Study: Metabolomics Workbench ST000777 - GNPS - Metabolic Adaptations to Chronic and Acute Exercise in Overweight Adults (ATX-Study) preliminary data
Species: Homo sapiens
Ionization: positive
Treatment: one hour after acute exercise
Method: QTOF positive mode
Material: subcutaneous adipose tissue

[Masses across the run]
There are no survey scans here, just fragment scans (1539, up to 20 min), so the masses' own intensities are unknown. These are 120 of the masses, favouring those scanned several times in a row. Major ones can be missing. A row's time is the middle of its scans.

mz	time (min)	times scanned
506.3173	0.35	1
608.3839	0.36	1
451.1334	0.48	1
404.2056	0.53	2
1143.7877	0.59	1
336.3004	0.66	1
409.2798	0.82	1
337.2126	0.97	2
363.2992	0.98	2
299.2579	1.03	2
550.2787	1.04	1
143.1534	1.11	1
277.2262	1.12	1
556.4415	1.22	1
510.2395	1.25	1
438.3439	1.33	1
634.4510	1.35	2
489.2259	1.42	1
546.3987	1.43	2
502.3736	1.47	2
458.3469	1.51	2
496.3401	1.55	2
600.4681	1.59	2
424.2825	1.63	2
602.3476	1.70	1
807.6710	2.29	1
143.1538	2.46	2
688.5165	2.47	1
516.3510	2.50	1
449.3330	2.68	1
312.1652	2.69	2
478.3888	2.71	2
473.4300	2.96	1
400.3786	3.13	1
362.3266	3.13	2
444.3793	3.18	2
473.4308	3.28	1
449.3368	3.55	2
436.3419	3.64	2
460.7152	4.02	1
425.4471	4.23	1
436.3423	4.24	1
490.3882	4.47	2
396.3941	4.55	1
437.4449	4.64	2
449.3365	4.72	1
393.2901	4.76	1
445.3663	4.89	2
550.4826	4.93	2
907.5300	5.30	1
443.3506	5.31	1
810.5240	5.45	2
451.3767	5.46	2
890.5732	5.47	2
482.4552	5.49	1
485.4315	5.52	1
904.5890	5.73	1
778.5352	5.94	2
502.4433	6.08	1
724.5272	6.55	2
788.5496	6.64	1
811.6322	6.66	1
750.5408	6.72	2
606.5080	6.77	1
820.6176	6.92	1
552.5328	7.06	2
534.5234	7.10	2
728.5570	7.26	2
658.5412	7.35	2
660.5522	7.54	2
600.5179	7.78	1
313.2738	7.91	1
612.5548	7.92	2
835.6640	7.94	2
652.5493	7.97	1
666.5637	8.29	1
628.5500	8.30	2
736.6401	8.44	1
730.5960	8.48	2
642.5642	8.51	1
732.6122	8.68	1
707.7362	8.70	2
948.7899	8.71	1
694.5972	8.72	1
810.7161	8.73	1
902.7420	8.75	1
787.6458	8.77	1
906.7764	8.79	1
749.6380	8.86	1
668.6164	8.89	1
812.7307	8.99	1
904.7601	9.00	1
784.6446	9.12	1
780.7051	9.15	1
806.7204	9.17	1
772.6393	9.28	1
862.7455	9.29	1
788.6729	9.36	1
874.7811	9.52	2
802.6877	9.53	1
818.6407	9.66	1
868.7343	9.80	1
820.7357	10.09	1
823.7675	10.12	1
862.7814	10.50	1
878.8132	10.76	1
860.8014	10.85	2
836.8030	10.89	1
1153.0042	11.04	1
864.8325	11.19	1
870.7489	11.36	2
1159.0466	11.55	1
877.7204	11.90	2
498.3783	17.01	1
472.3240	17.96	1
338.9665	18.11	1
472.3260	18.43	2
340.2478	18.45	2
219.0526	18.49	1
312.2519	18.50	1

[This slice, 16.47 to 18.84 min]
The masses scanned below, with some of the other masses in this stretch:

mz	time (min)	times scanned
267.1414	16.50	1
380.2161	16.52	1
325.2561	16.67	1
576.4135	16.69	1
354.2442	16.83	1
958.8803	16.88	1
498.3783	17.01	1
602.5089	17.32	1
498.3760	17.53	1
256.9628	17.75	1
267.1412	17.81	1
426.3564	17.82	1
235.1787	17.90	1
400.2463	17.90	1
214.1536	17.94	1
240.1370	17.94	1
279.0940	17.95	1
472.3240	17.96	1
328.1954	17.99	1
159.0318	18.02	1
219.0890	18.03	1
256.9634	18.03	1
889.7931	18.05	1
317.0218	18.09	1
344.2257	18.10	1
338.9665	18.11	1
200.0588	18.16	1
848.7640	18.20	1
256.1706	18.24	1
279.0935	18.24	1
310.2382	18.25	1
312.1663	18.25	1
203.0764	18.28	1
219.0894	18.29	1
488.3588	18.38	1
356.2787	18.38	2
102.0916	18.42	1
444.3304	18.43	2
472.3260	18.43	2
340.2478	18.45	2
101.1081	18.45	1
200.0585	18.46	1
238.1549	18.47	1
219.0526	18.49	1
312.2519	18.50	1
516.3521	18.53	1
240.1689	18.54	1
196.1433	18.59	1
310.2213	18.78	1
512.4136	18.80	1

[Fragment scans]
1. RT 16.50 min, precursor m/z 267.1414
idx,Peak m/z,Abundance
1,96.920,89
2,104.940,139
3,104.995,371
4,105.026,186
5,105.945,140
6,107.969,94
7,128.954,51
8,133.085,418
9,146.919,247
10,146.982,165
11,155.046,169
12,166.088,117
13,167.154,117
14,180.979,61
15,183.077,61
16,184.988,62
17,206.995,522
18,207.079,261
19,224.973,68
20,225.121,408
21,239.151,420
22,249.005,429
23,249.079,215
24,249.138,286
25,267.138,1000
No confident formula. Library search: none.

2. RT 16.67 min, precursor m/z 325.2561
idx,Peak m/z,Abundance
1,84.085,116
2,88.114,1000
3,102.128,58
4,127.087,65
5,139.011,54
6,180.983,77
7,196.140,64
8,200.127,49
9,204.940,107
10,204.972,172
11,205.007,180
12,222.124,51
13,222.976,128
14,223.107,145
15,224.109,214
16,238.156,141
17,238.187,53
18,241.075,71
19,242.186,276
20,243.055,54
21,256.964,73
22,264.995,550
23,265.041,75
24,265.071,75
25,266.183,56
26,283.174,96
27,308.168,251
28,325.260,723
Fragments with one fitting formula: 102.128 C6H16N+. No confident formula. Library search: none.

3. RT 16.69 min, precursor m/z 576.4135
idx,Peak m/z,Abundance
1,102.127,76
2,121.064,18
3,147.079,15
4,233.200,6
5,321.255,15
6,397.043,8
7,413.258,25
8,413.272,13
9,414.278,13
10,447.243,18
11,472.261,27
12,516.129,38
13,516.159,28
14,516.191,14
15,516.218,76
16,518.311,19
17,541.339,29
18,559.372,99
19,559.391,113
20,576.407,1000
Neutral losses: NH3 to 559.391. Fragments with one fitting formula: 102.127 C6H16N+. No confident formula. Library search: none.

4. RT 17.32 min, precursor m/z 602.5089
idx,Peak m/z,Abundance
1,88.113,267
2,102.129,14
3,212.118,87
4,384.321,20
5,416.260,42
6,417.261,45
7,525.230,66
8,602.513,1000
Fragments with one fitting formula: 102.129 C6H16N+, 88.113 C5H14N+. No confident formula. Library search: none.

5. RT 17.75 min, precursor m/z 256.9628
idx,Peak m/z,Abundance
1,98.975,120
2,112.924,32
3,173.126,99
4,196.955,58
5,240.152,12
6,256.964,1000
Reads as inorganic or metal-containing ion. Estimated probability 0.65.

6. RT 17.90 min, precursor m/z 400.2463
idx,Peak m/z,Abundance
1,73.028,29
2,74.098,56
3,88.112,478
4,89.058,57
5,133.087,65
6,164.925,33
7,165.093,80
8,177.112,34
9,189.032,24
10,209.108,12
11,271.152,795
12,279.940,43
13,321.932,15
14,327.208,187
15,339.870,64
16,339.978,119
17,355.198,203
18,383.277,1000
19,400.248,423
Fragments with one fitting formula: 133.087 C6H13O3+, 88.112 C5H14N+. No confident formula. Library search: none.

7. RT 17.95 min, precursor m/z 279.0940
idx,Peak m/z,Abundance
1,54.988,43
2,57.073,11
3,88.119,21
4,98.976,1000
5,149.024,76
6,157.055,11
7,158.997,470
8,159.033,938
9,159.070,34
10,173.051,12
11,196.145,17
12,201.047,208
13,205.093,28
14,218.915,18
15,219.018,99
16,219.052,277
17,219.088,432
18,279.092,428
Reads as metal adduct ion. Estimated probability 0.62.

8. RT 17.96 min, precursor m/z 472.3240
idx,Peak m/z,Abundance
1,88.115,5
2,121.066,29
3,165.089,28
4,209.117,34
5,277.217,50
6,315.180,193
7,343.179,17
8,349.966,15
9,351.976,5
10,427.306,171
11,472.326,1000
Likely formula C25H42O7 ([M+NH4]+, ion C25H46NO7+). A better scan would help confirm this. Estimated probability 0.73.
Peaks: 472.326 C25H46NO7+ precursor; 427.306 C24H43O6+ loss of CH3NO; 315.180 C16H27O6+ loss of C9H19NO; 277.217 C18H29O2+ loss of C7H17NO5; 209.117 C12H17O3+
Ranked candidates for C25H42O7 [M+NH4]+: CC(C)(C)CC(C)(C)c1ccc(OCCOCCOCCOCCOCCOC=O)cc1 (in silico), p=14%; something else, p=86%

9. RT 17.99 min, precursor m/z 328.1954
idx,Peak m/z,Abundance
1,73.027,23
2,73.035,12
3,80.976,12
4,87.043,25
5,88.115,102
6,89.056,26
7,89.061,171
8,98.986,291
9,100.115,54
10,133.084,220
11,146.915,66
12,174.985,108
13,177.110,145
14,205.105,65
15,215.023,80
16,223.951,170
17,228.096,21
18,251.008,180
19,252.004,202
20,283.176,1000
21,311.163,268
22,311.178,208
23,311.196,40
Neutral losses: CH3NO to 283.176. Fragments with one fitting formula: 89.061 C4H9O2+. Often a marker: 89.061 (polyethylene glycol unit); isomers are possible. No confident formula. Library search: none.

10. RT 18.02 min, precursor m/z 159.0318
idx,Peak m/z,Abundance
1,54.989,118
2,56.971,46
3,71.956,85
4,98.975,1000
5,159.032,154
Reads as inorganic or metal-containing ion. Estimated probability 0.80.

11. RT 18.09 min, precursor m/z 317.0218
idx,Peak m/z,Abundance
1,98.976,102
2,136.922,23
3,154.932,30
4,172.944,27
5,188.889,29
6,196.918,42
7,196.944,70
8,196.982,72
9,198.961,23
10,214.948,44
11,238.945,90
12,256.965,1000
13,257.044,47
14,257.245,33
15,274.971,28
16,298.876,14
Reads as inorganic or metal-containing ion. Estimated probability 0.80.

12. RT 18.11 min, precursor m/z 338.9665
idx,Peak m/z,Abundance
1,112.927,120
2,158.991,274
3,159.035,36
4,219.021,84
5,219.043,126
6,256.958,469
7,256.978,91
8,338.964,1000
Reads as inorganic or metal-containing ion. A better scan would help confirm this. Estimated probability 0.78.

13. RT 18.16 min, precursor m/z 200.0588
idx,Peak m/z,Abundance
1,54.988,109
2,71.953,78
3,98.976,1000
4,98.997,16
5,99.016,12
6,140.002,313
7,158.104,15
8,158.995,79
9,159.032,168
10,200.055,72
Likely calcium adduct ion: CaC7H14NO3+. Estimated probability 0.58.

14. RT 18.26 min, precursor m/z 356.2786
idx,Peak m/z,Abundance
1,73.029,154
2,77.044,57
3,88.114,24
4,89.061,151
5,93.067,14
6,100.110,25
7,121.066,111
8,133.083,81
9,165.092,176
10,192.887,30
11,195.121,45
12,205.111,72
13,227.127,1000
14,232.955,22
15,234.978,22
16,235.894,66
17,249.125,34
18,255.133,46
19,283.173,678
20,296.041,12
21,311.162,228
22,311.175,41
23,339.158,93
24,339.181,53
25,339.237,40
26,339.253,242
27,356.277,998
Ion formula probably C20H38NO4+. A better scan would help confirm this. Estimated probability 0.82.
Peaks: 356.277 C20H38NO4+ precursor; 339.253 C20H35O4+ loss of NH3; 227.127 C12H19O4+ loss of C8H19N; 73.029 C3H5O2+

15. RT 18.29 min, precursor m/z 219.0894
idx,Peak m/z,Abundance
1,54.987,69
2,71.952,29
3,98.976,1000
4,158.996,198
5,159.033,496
Reads as metal adduct ion. Estimated probability 0.71.

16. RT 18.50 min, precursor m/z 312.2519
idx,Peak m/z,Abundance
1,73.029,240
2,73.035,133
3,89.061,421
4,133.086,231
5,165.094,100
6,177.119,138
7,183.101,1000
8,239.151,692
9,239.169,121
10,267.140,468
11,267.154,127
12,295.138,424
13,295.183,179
[M+NH4]+ of C18H30O3; a weak lead is NP-40, CC(C)(C)CC(C)(C)c1ccc(OCCOCCO)cc1 or something close to it.

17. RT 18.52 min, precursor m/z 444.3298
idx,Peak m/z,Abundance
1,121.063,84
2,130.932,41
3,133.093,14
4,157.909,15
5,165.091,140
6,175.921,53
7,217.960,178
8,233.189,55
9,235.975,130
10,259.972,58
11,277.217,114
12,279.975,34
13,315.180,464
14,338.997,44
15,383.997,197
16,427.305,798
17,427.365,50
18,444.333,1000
[M+NH4]+ of C24H42O6; best candidate, uncertain: CC(C)(C)CC(C)(C)c1ccc(OCCOCCOCCOCCOCCO)cc1. A better scan would help confirm this. Estimated probability 0.68.
Peaks: 444.333 C24H46NO6+ precursor; 427.305 C24H43O6+ loss of NH3; 315.180 C16H27O6+ loss of C8H19N; 165.091 C10H13O2+
Ranked candidates for C24H42O6 [M+NH4]+: CC(C)(C)CC(C)(C)c1ccc(OCCOCCOCCOCCOCCO)cc1, p=68%; something else, p=32%

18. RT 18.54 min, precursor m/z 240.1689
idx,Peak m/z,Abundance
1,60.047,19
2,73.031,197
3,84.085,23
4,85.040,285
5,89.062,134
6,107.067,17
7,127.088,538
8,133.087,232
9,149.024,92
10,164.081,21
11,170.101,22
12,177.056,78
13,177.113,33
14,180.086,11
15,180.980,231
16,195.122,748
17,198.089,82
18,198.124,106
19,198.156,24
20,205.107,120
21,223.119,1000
Neutral losses: C3H6 to 198.124. No confident formula. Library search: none.

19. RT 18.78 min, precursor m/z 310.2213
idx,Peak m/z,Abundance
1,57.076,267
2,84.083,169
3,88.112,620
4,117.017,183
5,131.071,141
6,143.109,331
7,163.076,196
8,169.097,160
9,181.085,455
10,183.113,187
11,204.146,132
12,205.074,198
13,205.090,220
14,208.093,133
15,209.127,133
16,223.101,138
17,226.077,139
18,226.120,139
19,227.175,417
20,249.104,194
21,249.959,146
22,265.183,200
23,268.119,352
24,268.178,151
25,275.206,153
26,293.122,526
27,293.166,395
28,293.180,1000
Fragments with one fitting formula: 88.112 C5H14N+. No confident formula. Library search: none.

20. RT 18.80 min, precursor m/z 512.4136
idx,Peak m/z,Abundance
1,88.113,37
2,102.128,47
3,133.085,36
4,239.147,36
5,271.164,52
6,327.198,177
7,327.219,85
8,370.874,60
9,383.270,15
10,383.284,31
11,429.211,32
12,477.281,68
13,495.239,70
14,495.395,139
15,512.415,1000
Ion formula probably C26H58NO8+.

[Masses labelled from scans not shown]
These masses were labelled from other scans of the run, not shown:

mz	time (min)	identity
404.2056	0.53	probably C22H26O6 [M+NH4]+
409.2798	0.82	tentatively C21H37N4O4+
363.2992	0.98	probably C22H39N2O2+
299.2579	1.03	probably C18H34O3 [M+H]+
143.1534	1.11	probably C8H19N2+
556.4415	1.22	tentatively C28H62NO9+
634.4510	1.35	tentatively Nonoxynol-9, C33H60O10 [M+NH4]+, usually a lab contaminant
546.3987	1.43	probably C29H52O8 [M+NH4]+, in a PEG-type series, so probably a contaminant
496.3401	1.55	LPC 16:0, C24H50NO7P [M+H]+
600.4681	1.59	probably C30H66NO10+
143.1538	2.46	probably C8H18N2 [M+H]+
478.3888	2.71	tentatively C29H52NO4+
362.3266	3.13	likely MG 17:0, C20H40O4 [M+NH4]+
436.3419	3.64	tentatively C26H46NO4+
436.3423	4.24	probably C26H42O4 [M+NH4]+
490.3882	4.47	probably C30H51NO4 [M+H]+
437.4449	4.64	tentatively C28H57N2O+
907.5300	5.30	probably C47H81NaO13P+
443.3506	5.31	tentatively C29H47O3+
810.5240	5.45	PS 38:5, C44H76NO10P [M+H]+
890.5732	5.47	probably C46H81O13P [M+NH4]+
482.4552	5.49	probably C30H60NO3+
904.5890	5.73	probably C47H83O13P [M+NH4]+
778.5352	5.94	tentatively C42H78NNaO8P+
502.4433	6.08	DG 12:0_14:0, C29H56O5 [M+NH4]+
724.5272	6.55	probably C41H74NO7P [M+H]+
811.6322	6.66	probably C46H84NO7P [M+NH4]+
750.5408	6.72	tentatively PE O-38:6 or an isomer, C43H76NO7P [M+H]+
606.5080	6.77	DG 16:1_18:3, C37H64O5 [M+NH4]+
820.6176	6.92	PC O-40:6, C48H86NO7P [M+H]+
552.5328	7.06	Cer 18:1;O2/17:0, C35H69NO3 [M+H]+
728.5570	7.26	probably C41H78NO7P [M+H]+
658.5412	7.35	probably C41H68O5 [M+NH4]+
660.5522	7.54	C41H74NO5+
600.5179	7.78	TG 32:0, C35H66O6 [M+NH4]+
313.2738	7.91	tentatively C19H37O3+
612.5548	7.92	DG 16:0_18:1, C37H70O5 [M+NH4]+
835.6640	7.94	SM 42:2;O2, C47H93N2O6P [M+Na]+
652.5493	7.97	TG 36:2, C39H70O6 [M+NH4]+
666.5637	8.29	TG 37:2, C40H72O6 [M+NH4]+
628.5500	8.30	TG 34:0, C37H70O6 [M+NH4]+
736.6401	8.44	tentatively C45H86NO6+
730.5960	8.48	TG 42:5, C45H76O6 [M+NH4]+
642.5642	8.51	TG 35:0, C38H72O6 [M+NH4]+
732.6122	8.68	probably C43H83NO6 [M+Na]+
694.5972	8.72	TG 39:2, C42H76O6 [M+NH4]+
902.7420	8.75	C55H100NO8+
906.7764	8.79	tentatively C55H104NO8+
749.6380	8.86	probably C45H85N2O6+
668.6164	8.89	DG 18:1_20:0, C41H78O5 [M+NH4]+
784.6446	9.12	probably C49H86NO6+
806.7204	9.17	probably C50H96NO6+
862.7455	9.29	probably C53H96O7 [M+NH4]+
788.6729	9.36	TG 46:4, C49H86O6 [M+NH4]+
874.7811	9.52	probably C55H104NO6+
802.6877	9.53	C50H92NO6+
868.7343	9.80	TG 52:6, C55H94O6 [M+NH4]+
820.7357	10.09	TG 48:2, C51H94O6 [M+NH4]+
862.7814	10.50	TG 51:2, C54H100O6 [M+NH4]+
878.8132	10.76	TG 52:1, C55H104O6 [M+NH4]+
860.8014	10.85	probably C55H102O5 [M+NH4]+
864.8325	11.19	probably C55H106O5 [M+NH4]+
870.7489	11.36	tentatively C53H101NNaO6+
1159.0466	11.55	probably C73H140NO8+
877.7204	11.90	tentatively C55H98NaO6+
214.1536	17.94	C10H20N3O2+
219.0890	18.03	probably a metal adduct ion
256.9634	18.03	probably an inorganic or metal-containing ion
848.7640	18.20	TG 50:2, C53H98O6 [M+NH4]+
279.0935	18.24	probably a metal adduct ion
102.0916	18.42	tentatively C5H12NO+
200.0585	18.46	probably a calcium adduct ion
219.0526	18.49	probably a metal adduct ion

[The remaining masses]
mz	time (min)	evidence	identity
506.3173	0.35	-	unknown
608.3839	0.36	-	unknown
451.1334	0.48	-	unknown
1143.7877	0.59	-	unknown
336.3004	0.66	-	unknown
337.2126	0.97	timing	probably [M+K]+ of the molecule that gives 299.2579 (C18H34O3)
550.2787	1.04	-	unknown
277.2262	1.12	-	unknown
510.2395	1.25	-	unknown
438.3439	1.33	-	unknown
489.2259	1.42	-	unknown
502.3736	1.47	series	probably an ethoxylated polymer, in a series 44.026 Da apart in neutral mass
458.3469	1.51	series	probably an ethoxylated polymer, in a series 44.026 Da apart in neutral mass
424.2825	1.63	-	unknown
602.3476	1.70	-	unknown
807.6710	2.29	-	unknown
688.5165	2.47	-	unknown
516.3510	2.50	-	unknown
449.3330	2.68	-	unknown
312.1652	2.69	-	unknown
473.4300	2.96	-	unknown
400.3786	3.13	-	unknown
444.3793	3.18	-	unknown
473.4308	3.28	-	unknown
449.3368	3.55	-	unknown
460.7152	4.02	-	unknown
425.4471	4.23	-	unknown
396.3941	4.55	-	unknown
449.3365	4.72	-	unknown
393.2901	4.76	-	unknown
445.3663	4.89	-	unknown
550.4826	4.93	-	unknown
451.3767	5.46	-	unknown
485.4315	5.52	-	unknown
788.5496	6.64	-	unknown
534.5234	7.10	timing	probably [M+H-H2O]+ of the molecule that gives 552.5328 (Cer 18:1;O2/17:0)
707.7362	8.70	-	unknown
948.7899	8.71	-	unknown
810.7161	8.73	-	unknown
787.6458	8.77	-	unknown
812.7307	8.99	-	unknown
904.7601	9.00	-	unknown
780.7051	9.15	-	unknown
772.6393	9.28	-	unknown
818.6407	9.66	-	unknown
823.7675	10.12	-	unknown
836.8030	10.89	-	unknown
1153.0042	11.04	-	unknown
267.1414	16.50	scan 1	unknown
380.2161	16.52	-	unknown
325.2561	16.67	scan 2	unknown
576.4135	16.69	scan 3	unknown
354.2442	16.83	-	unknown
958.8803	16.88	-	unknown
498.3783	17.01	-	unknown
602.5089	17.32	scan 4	unknown
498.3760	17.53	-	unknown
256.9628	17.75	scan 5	probably an inorganic or metal-containing ion
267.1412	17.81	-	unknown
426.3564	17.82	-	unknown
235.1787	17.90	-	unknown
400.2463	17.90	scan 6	unknown
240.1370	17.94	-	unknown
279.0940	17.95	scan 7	probably a metal adduct ion
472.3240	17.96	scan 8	probably C25H42O7 [M+NH4]+
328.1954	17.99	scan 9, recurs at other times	unknown (perhaps background, or a peak's tail)
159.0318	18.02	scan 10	probably an inorganic or metal-containing ion
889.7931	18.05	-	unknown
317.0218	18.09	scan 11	probably an inorganic or metal-containing ion
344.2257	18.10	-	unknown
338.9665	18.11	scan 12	probably an inorganic or metal-containing ion
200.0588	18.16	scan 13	probably a calcium adduct ion
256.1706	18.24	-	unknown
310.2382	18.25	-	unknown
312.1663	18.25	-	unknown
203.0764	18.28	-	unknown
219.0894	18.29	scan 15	probably a metal adduct ion
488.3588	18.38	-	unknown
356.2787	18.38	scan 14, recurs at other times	tentatively C20H38NO4+ (perhaps background, or a peak's tail)
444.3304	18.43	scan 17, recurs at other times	tentatively CC(C)(C)CC(C)(C)c1ccc(OCCOCCOCCOCCOCCO)cc1, C24H42O6 [M+NH4]+, usually a lab contaminant (perhaps background, or a peak's tail)
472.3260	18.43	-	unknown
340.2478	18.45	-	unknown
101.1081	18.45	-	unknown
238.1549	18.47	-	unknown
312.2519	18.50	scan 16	tentatively NP-40 or an isomer, C18H30O3 [M+NH4]+, usually a lab contaminant
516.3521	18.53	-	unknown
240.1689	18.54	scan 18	unknown
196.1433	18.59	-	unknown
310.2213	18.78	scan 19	unknown
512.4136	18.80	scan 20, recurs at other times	tentatively C26H58NO8+ (perhaps background, or a peak's tail)

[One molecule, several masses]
- At 1.03 min, 2 masses probably come from one molecule, C18H34O3: 299.2579 [M+H]+ and 337.2126 [M+K]+.
- At 7.06 min, 2 masses probably come from one molecule, Cer 18:1;O2/17:0 (C35H69NO3): 552.5328 [M+H]+ and 534.5234 [M+H-H2O]+.